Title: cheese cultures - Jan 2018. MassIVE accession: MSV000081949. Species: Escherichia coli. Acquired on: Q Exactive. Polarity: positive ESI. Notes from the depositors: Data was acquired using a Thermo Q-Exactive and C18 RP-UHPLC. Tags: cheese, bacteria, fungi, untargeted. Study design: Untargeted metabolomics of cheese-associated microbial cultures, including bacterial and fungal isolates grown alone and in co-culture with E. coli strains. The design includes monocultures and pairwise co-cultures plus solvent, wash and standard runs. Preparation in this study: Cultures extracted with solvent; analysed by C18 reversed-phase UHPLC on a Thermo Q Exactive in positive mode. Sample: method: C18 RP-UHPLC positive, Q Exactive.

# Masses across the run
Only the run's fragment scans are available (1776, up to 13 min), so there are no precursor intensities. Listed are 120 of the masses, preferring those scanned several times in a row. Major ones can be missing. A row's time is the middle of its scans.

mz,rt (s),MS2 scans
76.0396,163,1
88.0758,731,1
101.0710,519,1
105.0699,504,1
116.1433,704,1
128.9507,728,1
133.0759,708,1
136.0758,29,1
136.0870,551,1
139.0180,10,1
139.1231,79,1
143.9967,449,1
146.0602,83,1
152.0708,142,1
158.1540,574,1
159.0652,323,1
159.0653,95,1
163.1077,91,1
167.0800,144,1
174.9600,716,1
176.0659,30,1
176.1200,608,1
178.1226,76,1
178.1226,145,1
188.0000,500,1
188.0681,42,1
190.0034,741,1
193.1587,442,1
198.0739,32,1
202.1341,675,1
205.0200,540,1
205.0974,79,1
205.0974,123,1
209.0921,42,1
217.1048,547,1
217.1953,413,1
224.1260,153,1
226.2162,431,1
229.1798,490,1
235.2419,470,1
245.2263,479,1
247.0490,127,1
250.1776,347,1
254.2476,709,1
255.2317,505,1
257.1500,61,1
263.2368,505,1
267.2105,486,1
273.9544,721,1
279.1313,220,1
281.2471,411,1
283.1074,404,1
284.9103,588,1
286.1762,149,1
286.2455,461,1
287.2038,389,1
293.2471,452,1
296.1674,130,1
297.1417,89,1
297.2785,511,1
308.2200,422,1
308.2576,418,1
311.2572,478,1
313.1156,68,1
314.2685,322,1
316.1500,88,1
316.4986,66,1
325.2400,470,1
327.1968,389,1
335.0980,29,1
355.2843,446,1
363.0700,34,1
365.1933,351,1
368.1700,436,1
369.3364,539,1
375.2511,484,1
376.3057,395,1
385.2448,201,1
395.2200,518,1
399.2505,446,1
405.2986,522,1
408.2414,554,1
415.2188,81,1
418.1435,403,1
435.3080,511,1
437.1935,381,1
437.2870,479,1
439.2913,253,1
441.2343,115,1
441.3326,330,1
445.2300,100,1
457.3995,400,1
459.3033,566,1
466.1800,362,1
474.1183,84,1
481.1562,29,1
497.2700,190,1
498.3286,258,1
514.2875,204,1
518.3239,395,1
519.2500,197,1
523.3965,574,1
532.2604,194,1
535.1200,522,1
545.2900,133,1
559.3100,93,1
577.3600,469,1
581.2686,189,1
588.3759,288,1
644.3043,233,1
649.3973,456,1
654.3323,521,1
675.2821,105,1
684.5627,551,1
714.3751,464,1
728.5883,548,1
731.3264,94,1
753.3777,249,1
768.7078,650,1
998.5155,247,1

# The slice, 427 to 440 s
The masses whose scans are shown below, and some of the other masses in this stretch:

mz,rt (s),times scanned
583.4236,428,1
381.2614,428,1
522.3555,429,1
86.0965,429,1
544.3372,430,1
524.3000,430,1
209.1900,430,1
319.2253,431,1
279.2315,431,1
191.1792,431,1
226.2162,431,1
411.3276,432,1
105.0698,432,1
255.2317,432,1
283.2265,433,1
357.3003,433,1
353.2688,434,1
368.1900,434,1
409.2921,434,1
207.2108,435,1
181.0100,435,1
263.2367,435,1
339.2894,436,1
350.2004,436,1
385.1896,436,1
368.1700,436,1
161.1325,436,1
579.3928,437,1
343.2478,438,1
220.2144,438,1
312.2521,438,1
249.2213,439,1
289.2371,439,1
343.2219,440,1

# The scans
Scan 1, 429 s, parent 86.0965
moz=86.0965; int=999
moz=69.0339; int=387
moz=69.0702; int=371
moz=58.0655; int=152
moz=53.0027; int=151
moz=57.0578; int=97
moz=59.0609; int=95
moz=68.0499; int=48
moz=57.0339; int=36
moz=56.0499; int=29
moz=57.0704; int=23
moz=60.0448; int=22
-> C5H12N+; most likely C5H11N as [M+H]+. No structure assigned.

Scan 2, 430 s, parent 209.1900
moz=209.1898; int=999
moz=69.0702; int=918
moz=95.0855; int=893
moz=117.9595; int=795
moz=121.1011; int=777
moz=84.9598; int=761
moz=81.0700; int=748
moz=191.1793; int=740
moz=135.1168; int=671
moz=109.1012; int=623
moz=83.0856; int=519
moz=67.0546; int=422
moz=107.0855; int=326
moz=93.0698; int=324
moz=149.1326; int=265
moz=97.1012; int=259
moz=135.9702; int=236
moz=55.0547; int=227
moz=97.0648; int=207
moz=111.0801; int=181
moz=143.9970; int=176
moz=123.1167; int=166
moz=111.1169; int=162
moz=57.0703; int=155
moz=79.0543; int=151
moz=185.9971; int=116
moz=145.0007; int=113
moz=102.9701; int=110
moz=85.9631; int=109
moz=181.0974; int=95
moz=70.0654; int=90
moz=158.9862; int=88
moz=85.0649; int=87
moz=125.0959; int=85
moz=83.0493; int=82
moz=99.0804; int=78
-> Tentatively the lipid FA 14:1 (C14H26O2, [M+H-H2O]+). Confidence 0.61.
Assigned peaks: m/z 209.1898 C14H25O+ (precursor); m/z 191.1793 C14H23+ loss of H2O; m/z 149.1326 C11H17+ loss of C3H8O; m/z 135.1168 C10H15+ loss of C4H10O; m/z 125.0959 C8H13O+ loss of C6H12; m/z 123.1167 C9H15+ loss of C5H10O; m/z 121.1011 C9H13+ loss of C5H12O; m/z 111.1169 C8H15+ loss of C6H10O; m/z 111.0801 C7H11O+ loss of C7H14; m/z 109.1012 C8H13+; m/z 107.0855 C8H11+; m/z 99.0804 C6H11O+; m/z 97.1012 C7H13+; m/z 97.0648 C6H9O+; m/z 95.0855 C7H11+; m/z 93.0698 C7H9+; m/z 85.0649 C5H9O+; m/z 83.0856 C6H11+; m/z 83.0493 C5H7O+; m/z 81.0700 C6H9+; m/z 79.0543 C6H7+; m/z 69.0702 C5H9+; m/z 67.0546 C5H7+; m/z 57.0703 C4H9+; m/z 55.0547 C4H7+

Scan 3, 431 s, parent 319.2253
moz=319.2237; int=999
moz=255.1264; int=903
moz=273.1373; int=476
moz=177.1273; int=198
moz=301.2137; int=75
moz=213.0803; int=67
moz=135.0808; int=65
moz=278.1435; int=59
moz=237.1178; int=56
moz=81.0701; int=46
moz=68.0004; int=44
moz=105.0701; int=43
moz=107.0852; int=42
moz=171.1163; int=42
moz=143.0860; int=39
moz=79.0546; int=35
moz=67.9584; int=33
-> Fragments with one fitting formula: 135.0808 C9H11O+, 81.0701 C6H9+. No formula scored well. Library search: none.

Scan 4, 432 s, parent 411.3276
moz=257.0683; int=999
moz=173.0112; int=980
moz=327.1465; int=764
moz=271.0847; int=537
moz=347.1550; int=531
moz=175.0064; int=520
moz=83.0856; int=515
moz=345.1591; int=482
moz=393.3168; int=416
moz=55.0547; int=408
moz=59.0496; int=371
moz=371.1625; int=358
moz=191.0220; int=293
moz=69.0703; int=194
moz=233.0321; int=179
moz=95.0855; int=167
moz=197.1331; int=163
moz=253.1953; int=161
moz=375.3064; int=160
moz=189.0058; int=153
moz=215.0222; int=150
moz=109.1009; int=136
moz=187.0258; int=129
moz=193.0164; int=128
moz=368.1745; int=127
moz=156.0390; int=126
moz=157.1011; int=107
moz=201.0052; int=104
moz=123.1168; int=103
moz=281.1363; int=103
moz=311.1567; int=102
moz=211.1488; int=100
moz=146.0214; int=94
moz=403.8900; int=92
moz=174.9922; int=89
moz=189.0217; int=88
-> Losses from the precursor: H2O to 393.3168, 2 H2O to 375.3064. Fragments with one fitting formula: 157.1011 C12H13+, 123.1168 C9H15+, 109.1009 C8H13+, 95.0855 C7H11+, 83.0856 C6H11+, 69.0703 C5H9+, 59.0496 C3H7O+, 55.0547 C4H7+. No formula scored well. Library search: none.

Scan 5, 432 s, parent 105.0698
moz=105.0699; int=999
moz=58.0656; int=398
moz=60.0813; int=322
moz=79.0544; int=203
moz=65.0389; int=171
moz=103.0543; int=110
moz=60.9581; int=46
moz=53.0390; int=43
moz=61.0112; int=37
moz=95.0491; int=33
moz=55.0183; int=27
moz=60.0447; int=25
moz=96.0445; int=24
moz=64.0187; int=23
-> The ion is C8H9+.

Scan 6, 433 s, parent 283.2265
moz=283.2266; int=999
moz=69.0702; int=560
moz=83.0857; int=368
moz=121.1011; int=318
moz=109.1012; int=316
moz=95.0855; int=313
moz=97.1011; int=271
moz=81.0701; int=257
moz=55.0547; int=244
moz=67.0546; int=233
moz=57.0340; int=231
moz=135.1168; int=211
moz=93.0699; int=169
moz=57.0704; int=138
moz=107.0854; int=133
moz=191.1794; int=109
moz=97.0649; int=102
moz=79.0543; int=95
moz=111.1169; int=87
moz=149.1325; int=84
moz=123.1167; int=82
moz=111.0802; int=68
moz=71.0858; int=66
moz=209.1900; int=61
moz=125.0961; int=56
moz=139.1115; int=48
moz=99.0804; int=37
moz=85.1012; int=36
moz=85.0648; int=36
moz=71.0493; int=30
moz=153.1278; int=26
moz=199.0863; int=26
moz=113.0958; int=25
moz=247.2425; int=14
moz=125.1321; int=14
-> C17H31O3+; most likely C17H32O4 as [M+H-H2O]+. No structure assigned. Confidence 0.81. Likely class: Glycerolipids.
Assigned peaks: m/z 283.2266 C17H31O3+ (precursor); m/z 209.1900 C14H25O+ loss of C3H6O2; m/z 191.1794 C14H23+ loss of C3H8O3; m/z 153.1278 C10H17O+; m/z 149.1325 C11H17+; m/z 139.1115 C9H15O+; m/z 135.1168 C10H15+; m/z 125.0961 C8H13O+; m/z 123.1167 C9H15+; m/z 121.1011 C9H13+; m/z 113.0958 C7H13O+; m/z 111.1169 C8H15+; m/z 111.0802 C7H11O+; m/z 109.1012 C8H13+; m/z 107.0854 C8H11+; m/z 99.0804 C6H11O+; m/z 97.1011 C7H13+; m/z 97.0649 C6H9O+; m/z 95.0855 C7H11+; m/z 93.0699 C7H9+; m/z 85.1012 C6H13+; m/z 85.0648 C5H9O+; m/z 83.0857 C6H11+; m/z 81.0701 C6H9+; m/z 79.0543 C6H7+; m/z 71.0858 C5H11+; m/z 71.0493 C4H7O+; m/z 69.0702 C5H9+; m/z 67.0546 C5H7+; m/z 57.0704 C4H9+; m/z 57.0340 C3H5O+; m/z 55.0547 C4H7+

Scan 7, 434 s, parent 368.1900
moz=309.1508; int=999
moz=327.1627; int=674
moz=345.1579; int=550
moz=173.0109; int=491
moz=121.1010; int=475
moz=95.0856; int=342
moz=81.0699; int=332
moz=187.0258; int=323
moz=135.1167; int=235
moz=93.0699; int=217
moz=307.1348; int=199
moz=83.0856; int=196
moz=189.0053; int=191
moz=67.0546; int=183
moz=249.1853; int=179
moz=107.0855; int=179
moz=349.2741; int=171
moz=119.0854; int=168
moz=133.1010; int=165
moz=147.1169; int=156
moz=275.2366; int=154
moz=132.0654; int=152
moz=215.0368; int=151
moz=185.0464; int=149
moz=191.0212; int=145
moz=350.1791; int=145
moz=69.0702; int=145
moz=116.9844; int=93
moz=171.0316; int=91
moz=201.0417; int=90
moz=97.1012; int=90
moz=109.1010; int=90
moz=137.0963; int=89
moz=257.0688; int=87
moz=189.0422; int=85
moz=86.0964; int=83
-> Losses from the precursor: H2O to 350.1791. Fragments with one fitting formula: 147.1169 C11H15+, 137.0963 C9H13O+, 135.1167 C10H15+, 133.1010 C10H13+, 132.0654 C5H10NO3+, 121.1010 C9H13+, 119.0854 C9H11+, 109.1010 C8H13+, 107.0855 C8H11+, 97.1012 C7H13+, 95.0856 C7H11+, 93.0699 C7H9+, 86.0964 C5H12N+, 83.0856 C6H11+, 81.0699 C6H9+, 69.0702 C5H9+, 67.0546 C5H7+. No formula scored well. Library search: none.

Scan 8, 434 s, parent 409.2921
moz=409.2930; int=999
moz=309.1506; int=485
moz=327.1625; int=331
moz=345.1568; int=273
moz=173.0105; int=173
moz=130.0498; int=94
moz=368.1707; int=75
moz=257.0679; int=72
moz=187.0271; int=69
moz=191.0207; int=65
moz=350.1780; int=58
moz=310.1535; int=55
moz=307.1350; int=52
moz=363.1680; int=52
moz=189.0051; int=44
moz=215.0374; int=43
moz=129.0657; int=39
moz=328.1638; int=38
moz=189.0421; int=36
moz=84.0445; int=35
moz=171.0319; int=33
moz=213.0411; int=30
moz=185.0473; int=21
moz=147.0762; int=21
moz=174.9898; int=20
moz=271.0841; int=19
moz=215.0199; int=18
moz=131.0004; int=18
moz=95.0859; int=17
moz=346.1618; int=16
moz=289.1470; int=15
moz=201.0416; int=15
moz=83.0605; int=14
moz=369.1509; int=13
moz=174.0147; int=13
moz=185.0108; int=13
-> Fragments with one fitting formula: 130.0498 C5H8NO3+, 129.0657 C5H9N2O2+, 84.0445 C4H6NO+. No formula scored well. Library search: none.

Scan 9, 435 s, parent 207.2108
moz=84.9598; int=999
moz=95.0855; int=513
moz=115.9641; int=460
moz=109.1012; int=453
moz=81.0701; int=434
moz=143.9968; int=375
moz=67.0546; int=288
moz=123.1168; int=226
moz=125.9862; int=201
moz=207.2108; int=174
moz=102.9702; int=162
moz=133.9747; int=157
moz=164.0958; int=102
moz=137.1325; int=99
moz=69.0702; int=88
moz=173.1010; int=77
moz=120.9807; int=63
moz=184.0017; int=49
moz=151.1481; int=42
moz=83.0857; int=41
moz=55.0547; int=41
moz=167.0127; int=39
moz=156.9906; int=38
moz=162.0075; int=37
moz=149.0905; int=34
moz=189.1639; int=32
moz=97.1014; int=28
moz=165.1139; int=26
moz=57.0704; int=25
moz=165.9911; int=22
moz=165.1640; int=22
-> The ion is C15H27+. Another ion of the same compound would help confirm this. Much of the strong signal is not assigned to this ion.

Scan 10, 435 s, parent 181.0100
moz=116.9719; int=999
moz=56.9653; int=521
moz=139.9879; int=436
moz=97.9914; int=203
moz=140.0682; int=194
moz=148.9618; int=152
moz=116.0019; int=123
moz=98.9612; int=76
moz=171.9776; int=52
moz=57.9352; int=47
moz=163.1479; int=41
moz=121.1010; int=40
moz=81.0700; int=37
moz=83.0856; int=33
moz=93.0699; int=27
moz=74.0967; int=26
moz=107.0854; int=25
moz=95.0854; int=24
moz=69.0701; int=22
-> Likely inorganic or metal-containing ion. Confidence 0.80.

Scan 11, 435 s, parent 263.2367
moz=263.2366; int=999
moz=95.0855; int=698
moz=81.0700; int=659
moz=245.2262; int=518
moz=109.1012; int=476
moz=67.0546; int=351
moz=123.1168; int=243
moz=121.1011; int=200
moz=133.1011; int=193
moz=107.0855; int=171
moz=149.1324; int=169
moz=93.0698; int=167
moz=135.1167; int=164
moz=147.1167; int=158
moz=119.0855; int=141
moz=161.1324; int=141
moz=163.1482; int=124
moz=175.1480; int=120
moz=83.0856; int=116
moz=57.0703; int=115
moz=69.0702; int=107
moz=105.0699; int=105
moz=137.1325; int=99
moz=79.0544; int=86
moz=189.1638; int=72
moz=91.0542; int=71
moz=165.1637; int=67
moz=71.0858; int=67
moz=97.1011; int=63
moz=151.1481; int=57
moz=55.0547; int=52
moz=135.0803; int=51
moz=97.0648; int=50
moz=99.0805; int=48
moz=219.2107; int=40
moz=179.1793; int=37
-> The ion is C18H31O+. Confidence 1.00. Likely class: Fatty Acyls.
Assigned peaks: m/z 263.2366 C18H31O+ (precursor); m/z 245.2262 C18H29+ loss of H2O; m/z 219.2107 C16H27+ loss of C2H4O; m/z 189.1638 C14H21+ loss of C4H10O; m/z 179.1793 C13H23+ loss of C5H8O; m/z 175.1480 C13H19+ loss of C5H12O; m/z 165.1637 C12H21+ loss of C6H10O; m/z 163.1482 C12H19+; m/z 161.1324 C12H17+; m/z 151.1481 C11H19+; m/z 149.1324 C11H17+; m/z 147.1167 C11H15+; m/z 137.1325 C10H17+; m/z 135.1167 C10H15+; m/z 135.0803 C9H11O+; m/z 133.1011 C10H13+; m/z 123.1168 C9H15+; m/z 121.1011 C9H13+; m/z 119.0855 C9H11+; m/z 109.1012 C8H13+; m/z 107.0855 C8H11+; m/z 105.0699 C8H9+; m/z 99.0805 C6H11O+; m/z 97.1011 C7H13+; m/z 97.0648 C6H9O+; m/z 95.0855 C7H11+; m/z 93.0698 C7H9+; m/z 91.0542 C7H7+; m/z 83.0856 C6H11+; m/z 81.0700 C6H9+; m/z 79.0544 C6H7+; m/z 71.0858 C5H11+; m/z 69.0702 C5H9+; m/z 67.0546 C5H7+; m/z 57.0703 C4H9+; m/z 55.0547 C4H7+

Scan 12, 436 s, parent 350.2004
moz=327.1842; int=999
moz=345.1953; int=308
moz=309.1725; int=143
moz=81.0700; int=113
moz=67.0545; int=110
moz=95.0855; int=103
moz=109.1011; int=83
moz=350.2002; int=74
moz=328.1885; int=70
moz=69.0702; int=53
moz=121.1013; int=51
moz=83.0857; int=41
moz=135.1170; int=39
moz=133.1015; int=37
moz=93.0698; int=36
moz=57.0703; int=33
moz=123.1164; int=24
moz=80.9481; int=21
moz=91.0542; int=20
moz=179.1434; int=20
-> Fragments with one fitting formula: 121.1013 C9H13+, 109.1011 C8H13+, 95.0855 C7H11+, 81.0700 C6H9+, 69.0702 C5H9+, 67.0545 C5H7+. No formula scored well. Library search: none.

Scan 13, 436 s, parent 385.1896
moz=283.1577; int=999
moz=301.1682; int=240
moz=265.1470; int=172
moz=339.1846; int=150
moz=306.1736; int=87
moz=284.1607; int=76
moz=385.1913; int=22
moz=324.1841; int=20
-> Losses from the precursor: CH2O2 to 339.1846. Tentative formulas, best first: C17H29N4O4S+, score 0.16. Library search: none.

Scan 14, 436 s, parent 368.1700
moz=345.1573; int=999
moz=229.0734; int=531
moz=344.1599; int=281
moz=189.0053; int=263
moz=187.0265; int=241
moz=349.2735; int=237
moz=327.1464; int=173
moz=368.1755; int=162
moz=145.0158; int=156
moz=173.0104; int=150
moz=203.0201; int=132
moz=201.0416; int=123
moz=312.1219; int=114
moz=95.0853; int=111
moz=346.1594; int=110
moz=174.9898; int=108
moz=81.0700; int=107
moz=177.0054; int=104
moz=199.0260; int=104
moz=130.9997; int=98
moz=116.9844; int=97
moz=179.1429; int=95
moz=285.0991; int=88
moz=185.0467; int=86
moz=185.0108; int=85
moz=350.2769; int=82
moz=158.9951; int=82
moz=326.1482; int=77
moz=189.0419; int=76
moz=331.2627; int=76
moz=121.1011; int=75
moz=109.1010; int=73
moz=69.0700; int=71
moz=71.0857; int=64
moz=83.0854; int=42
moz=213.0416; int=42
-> Fragments with one fitting formula: 121.1011 C9H13+, 109.1010 C8H13+, 95.0853 C7H11+, 81.0700 C6H9+, 71.0857 C5H11+, 69.0700 C5H9+. No formula scored well. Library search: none.

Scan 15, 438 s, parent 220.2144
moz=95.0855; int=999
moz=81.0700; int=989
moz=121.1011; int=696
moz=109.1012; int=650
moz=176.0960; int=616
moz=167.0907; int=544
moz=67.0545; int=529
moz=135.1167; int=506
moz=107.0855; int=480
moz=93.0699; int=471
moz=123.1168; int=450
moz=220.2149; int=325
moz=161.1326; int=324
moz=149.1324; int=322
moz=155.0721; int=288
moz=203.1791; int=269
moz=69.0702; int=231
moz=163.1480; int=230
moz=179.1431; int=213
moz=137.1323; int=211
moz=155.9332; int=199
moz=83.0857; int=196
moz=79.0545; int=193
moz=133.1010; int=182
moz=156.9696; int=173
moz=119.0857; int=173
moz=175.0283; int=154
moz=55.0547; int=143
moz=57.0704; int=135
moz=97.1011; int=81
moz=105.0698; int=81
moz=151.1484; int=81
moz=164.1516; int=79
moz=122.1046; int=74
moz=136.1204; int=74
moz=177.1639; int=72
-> Tentative composition C16H27+. The selected precursor is its M+1 isotope peak. Confidence 0.73.

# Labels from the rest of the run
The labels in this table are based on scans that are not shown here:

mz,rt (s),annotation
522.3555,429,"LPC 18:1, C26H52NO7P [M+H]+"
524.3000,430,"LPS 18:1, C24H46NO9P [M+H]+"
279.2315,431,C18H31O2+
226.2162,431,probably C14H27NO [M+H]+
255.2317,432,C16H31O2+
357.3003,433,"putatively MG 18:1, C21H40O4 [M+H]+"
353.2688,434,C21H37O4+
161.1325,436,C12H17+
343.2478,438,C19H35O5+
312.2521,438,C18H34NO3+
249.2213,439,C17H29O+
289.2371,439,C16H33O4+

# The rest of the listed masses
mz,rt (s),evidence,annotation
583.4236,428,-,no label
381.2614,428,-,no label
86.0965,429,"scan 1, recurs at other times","probably C5H11N [M+H]+ (perhaps background, or a peak's tail)"
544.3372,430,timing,probably [M+Na]+ of the molecule that gives 522.3555 (LPC 18:1)
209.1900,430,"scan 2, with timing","tentatively FA 14:1, C14H26O2 [M+H-H2O]+, though it may just be [M+H-NH3]+ of the molecule that gives 226.2162 (C14H27NO)"
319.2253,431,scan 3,no label
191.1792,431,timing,probably [M+H-2H2O]+ of the molecule that gives 209.1900 (tentatively FA 14:1)
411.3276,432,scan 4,no label
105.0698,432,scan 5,probably C8H9+
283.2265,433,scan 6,probably C17H32O4 [M+H-H2O]+
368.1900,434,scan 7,no label
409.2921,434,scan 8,no label
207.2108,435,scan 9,probably C15H27+ (the spectrum may be mixed)
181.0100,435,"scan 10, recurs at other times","probably an inorganic or metal-containing ion (perhaps background, or a peak's tail)"
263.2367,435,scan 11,C18H31O+
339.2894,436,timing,probably [M+H-H2O]+ of the molecule that gives 357.3003 (putatively MG 18:1)
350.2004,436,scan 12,no label
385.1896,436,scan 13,no label
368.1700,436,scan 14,no label
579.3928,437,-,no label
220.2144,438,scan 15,perhaps an isotope peak of C16H27+
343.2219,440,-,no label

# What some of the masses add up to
- At 429 s, 2 masses probably come from one molecule, LPC 18:1 (C26H52NO7P): 522.3555 [M+H]+ and 544.3372 [M+Na]+.
- At 430 s, 2 masses probably come from one molecule, tentatively FA 14:1 (C14H26O2): 209.1900 [M+H-H2O]+ and 191.1792 [M+H-2H2O]+.
- At 433 s, 2 masses probably come from one molecule, putatively MG 18:1 (C21H40O4): 357.3003 [M+H]+ and 339.2894 [M+H-H2O]+.